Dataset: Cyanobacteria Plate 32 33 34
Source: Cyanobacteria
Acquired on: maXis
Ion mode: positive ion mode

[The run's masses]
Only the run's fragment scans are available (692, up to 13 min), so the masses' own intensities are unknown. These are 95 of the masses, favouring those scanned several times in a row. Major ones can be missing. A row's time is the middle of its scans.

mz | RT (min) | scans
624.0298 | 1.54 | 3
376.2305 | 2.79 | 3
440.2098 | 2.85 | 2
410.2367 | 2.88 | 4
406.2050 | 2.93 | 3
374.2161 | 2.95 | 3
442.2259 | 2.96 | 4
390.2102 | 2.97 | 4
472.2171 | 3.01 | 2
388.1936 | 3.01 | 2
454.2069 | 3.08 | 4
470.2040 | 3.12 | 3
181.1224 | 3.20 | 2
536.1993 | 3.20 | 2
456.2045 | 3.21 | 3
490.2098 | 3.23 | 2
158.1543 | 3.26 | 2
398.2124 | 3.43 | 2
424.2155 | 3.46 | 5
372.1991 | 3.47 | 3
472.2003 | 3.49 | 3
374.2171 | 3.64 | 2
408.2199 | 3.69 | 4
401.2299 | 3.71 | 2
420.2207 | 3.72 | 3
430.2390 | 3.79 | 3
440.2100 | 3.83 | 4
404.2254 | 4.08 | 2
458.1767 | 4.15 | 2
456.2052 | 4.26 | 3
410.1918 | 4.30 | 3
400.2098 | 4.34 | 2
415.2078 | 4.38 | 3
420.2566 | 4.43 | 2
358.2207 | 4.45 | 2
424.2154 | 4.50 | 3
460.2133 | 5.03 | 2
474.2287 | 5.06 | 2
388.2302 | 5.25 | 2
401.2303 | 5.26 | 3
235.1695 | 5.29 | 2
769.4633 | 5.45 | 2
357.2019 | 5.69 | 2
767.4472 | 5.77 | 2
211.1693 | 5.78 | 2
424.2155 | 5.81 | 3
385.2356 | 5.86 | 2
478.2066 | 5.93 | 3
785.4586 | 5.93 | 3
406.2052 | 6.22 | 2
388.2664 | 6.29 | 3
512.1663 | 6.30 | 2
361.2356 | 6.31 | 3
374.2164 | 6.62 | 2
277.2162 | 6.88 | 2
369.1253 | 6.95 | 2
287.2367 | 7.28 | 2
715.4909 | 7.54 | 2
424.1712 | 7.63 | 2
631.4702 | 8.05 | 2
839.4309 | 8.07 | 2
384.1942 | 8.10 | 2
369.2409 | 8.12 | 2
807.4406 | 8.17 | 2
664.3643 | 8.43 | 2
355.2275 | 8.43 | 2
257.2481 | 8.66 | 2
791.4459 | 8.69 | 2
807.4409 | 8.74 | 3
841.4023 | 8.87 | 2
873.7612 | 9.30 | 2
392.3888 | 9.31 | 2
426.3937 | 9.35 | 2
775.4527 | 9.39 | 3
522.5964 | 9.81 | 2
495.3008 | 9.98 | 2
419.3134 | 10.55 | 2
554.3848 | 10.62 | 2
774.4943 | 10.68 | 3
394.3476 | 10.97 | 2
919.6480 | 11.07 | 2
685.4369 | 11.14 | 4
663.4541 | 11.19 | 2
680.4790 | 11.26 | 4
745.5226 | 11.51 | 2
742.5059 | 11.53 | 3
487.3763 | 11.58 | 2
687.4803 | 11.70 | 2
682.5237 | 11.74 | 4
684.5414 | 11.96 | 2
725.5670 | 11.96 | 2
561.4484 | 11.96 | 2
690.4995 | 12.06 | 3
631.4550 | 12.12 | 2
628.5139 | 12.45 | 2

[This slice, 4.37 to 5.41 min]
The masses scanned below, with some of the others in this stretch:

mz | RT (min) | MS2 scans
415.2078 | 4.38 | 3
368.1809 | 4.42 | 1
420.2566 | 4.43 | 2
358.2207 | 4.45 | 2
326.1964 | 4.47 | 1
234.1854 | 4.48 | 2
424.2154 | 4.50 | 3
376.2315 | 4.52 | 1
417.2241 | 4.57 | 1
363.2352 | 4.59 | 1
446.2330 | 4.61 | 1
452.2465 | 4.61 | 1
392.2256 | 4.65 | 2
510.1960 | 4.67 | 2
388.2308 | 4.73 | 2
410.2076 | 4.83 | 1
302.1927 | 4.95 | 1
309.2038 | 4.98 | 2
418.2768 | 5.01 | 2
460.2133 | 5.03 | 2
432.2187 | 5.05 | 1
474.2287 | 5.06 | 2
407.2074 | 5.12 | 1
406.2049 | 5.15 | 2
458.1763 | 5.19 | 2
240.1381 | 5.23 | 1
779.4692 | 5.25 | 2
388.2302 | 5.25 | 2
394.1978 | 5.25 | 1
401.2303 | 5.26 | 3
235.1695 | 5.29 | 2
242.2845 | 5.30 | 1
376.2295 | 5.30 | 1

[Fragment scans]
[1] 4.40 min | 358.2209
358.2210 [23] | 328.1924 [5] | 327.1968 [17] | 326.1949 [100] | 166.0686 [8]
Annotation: Mass differences fit CH4O to 326.1949. Ranked ion formulas (unconfirmed): C22H32NOS+, score 0.27. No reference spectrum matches.

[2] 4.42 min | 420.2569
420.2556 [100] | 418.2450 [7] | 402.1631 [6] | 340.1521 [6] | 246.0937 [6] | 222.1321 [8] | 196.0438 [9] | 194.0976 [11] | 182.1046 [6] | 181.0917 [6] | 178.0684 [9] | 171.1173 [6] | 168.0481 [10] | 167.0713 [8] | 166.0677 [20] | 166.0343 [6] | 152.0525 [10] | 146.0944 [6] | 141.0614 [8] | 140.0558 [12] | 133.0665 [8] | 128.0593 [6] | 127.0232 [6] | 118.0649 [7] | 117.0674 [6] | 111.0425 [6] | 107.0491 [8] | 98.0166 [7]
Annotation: Best ion formula, uncertain: C24H38NO3S+.
Peaks:
- m/z 420.2556 C24H38NO3S+ precursor
- m/z 246.0937 C14H16NOS+
- m/z 222.1321 C13H20NS+
- m/z 196.0438 C9H10NO2S+
- m/z 181.0917 C10H15NS+•
- m/z 178.0684 C10H12NS+
- m/z 171.1173 C13H15+
- m/z 168.0481 C8H10NOS+
- m/z 166.0677 C9H12NS+
- m/z 152.0525 C8H10NS+
- m/z 118.0649 C8H8N+
- m/z 107.0491 C7H7O+

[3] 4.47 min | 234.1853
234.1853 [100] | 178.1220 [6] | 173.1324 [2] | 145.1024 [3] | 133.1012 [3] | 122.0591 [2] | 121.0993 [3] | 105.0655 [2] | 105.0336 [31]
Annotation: Likely formula C15H23NO ([M+H]+, ion C15H24NO+).
Ranked candidates for C15H23NO [M+H]+:
- 51% N,N-dibutylbenzamide, CCCCN(CCCC)C(=O)c1ccccc1
- 49% other
Peaks:
- m/z 234.1853 C15H24NO+ precursor
- m/z 178.1220 C11H16NO+ loss of C4H8
- m/z 173.1324 C13H17+ loss of C2H7NO
- m/z 133.1012 C10H13+
- m/z 122.0591 C7H8NO+
- m/z 105.0336 C7H5O+

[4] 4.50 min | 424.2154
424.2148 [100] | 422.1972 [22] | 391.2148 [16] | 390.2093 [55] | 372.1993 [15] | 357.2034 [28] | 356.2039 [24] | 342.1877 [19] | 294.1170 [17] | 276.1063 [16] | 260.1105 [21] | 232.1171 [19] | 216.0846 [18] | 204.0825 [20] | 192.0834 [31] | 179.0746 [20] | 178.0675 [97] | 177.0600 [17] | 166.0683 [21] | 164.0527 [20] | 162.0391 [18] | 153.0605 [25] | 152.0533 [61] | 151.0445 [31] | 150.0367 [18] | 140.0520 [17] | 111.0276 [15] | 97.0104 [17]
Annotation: Ranked ion formulas (unconfirmed): C22H34NO5S+, score 0.79. The first would be C22H33NO5S as [M+H]+. Assuming C22H34NO5S+: fragments: 357.2034 C22H29O4+, 342.1877 C21H28NOS+, 294.1170 C15H20NO3S+, 276.1063 C15H18NO2S+, 260.1105 C15H18NOS+, 232.1171 C10H18NO5+, 216.0846 C13H14NS+, 192.0834 C11H14NS+, 179.0746 C7H15O3S+, 178.0675 C10H12NS+, 166.0683 C9H12NS+, 164.0527 C9H10NS+, 162.0391 C5H8NO5+, 152.0533 C8H10NS+, 150.0367 C8H8NS+, 140.0520 C7H10NS+, 97.0104 C5H5S+. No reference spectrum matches.

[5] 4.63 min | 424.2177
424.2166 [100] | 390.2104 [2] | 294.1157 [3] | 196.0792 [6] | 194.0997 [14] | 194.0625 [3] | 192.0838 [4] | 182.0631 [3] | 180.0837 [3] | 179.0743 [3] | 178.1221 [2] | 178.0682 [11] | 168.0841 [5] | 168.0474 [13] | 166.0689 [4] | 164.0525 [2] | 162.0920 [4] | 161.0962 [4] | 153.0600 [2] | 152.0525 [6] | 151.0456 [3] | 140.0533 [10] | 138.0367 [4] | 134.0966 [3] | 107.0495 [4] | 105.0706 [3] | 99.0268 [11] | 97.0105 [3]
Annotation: By mass alone: 134.0966 C9H12N+, 107.0495 C7H7O+, 105.0706 C8H9+. Ranked ion formulas (unconfirmed): C22H34NO5S+, score 0.16. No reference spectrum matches.

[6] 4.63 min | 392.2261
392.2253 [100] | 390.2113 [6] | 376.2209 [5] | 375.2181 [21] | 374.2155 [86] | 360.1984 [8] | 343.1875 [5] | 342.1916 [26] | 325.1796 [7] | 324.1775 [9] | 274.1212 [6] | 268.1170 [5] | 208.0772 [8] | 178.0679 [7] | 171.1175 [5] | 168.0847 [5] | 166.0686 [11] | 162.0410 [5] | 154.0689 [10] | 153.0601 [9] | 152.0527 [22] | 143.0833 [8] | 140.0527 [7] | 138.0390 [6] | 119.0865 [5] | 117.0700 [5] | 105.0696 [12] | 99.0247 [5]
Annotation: Composition C22H34NO3S+; not identified further.
Peaks:
- m/z 392.2253 C22H34NO3S+ precursor
- m/z 374.2155 C22H32NO2S+ loss of H2O
- m/z 360.1984 C21H30NO2S+ loss of CH4O
- m/z 324.1775 C21H26NS+
- m/z 178.0679 C10H12NS+
- m/z 171.1175 C13H15+
- m/z 168.0847 C9H14NS+
- m/z 166.0686 C9H12NS+
- m/z 154.0689 C8H12NS+
- m/z 153.0601 C8H11NS+•
- m/z 152.0527 C8H10NS+
- m/z 140.0527 C7H10NS+
- m/z 119.0865 C9H11+
- m/z 117.0700 C9H9+
- m/z 105.0696 C8H9+

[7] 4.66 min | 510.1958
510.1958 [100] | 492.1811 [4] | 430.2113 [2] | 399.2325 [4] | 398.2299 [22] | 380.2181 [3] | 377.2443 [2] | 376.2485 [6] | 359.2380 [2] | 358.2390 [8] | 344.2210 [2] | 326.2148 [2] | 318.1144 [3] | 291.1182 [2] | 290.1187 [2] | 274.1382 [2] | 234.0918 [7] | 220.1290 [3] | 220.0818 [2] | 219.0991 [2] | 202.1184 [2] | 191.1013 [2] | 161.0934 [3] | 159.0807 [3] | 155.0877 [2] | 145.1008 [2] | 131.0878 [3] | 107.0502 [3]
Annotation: By mass alone: 145.1008 C11H13+, 107.0502 C7H7O+. No confident formula. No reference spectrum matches.

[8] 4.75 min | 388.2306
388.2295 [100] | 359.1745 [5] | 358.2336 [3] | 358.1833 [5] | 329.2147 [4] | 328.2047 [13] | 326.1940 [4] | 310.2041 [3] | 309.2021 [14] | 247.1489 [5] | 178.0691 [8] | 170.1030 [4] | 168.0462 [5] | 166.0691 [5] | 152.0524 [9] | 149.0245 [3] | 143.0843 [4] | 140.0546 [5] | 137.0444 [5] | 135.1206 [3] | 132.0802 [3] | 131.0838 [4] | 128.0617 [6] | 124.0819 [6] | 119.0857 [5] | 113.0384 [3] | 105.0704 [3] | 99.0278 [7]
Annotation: By mass alone: 170.1030 C6H12N5O+, 132.0802 C9H10N+, 119.0857 C9H11+, 113.0384 C9H5+, 105.0704 C8H9+. No confident formula. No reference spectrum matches.

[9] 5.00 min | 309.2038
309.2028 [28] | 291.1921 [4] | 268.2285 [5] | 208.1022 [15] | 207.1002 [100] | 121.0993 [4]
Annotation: Likely formula C16H30O4 ([M+Na]+, ion C16H30NaO4+).
Peaks:
- m/z 309.2028 C16H30NaO4+ precursor
- m/z 291.1921 C16H28NaO3+ loss of H2O
- m/z 207.1002 C10H16NaO3+

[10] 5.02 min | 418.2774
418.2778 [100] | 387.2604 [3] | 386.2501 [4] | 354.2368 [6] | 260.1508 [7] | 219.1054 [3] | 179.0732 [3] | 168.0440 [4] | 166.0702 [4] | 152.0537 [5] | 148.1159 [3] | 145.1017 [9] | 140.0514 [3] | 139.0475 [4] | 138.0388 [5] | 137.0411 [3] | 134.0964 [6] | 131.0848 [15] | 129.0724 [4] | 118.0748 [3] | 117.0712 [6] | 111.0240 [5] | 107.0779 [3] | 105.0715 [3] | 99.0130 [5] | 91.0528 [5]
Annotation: Mass differences fit CH4O to 386.2501. By mass alone: 145.1017 C11H13+, 134.0964 C9H12N+, 131.0848 C10H11+. No confident formula. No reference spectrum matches.

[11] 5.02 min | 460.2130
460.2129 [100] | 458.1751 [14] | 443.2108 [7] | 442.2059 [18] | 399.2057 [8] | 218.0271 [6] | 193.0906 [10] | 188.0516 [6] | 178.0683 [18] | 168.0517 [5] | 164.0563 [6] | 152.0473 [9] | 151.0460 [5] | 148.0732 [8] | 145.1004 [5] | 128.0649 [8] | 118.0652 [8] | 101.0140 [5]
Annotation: Best ion formula, uncertain: C23H35NNaO5S+. Another ion of the same compound would help confirm this.
Peaks:
- m/z 460.2129 C23H35NNaO5S+ precursor
- m/z 218.0271 C11H8NO2S+
- m/z 178.0683 C10H12NS+
- m/z 164.0563 C5H10NO5+
- m/z 152.0473 C9H7NNa+
- m/z 151.0460 C8H9NS+•
- m/z 148.0732 C7H11NNaO+
- m/z 145.1004 C11H13+
- m/z 118.0652 C8H8N+

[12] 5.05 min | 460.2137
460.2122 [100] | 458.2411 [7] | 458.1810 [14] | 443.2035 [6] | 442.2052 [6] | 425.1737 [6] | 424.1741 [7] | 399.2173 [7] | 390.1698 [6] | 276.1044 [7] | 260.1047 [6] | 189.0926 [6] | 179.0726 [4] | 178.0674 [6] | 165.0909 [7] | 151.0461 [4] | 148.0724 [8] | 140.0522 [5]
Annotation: Best ion formula, uncertain: C23H35NNaO5S+. Another ion of the same compound would help confirm this.
Peaks:
- m/z 460.2122 C23H35NNaO5S+ precursor
- m/z 390.1698 C19H29NNaO4S+ loss of C4H6O
- m/z 178.0674 C10H12NS+
- m/z 165.0909 C10H13O2+
- m/z 148.0724 C7H11NNaO+
- m/z 140.0522 C7H10NS+

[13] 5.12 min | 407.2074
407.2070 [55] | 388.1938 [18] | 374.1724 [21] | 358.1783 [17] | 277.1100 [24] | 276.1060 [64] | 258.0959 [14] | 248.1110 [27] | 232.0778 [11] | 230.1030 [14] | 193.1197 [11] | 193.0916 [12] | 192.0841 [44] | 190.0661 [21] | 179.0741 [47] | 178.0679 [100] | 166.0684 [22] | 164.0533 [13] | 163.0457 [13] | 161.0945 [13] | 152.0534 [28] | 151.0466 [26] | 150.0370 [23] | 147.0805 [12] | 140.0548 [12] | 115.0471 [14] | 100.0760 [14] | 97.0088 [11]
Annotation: By mass alone: 100.0760 C5H10NO+. No confident formula. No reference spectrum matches.

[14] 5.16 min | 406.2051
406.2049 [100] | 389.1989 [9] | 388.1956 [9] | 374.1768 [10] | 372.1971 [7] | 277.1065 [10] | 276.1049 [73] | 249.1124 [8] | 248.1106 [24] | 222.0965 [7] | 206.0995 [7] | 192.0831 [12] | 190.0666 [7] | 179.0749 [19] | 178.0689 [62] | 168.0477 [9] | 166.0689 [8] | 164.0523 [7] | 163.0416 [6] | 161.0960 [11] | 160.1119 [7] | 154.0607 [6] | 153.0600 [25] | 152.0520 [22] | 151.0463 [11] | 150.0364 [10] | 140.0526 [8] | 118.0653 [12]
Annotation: Mass differences fit H2O to 388.1956, CH4O to 374.1768. By mass alone: 160.1119 C11H14N+, 118.0653 C8H8N+. No confident formula. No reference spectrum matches.

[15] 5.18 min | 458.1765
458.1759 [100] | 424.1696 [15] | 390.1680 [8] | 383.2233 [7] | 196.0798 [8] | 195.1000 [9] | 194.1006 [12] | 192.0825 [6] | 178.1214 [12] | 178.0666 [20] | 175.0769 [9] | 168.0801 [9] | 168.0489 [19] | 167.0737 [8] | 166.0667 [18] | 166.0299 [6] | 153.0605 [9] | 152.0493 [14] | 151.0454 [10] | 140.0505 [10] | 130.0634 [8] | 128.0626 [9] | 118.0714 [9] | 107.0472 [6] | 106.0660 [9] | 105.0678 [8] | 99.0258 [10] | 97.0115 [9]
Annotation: By mass alone: 140.0505 C10H6N+, 106.0660 C7H8N+. No confident formula. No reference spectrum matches.

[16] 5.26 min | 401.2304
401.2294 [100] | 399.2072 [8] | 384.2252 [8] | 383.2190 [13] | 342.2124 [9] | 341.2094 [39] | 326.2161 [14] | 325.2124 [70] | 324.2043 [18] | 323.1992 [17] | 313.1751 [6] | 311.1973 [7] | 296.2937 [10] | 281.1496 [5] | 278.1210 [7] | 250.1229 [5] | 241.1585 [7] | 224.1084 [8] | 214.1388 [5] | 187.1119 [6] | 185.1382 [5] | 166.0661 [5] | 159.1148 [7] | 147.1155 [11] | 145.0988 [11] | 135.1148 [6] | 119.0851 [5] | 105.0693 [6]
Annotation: Likely formula C22H34O5 ([M+Na]+, ion C22H34NaO5+).
Peaks:
- m/z 401.2294 C22H34NaO5+ precursor
- m/z 384.2252 C22H33NaO4+•
- m/z 383.2190 C22H32NaO4+ loss of H2O
- m/z 341.2094 C20H30NaO3+ loss of C2H4O2
- m/z 325.2124 C20H30NaO2+ loss of C2H4O3
- m/z 324.2043 C20H29NaO2+•
- m/z 313.1751 C18H26NaO3+ loss of C4H8O2
- m/z 311.1973 C19H28NaO2+ loss of C3H6O3
- m/z 281.1496 C17H22NaO2+
- m/z 241.1585 C17H21O+
- m/z 187.1119 C13H15O+
- m/z 119.0851 C9H11+
- m/z 105.0693 C8H9+

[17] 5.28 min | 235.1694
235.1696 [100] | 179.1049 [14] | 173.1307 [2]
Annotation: Composition C15H23O2+; not identified further. This scan alone may not settle the call.

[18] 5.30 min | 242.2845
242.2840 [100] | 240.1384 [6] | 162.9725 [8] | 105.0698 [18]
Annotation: Composition C16H36N+; not identified further.

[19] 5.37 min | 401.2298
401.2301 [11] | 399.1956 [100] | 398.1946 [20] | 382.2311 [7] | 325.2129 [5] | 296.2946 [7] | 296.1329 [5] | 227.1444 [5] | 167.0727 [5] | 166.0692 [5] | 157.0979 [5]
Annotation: Best ion formula, uncertain: C22H34NaO5+. This scan alone may not settle the call. Much of the strong signal is not assigned to this ion.

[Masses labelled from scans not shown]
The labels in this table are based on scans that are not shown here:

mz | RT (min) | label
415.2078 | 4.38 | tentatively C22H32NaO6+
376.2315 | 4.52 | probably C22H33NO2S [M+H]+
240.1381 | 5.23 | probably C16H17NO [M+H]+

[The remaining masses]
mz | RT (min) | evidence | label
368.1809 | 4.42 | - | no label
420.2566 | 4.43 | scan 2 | tentatively C24H38NO3S+
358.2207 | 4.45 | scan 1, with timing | probably [M+H-H2O]+ of the molecule that gives 376.2315 (C22H33NO2S)
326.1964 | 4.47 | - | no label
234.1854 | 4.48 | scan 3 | probably C15H23NO [M+H]+
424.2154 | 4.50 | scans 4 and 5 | no label
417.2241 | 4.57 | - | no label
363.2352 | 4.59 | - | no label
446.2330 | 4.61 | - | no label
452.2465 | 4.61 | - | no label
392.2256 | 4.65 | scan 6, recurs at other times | C22H34NO3S+ (perhaps background, or a peak's tail)
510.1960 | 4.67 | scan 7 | no label
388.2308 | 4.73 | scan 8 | no label
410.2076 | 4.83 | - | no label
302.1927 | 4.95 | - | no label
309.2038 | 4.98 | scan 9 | probably C16H30O4 [M+Na]+
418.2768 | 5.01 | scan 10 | no label
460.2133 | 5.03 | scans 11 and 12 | tentatively C23H35NNaO5S+
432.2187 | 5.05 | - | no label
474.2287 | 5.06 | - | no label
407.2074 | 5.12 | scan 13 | no label
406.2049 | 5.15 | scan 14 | no label
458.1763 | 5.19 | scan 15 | no label
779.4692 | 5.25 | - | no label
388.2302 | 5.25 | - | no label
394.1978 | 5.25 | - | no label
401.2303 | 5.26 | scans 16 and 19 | probably C22H34O5 [M+Na]+
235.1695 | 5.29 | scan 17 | probably C15H23O2+
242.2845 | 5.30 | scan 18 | probably C16H36N+
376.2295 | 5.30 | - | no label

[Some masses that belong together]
- At 4.52 min, 2 masses probably come from one molecule, C22H33NO2S: 376.2315 [M+H]+ and 358.2207 [M+H-H2O]+.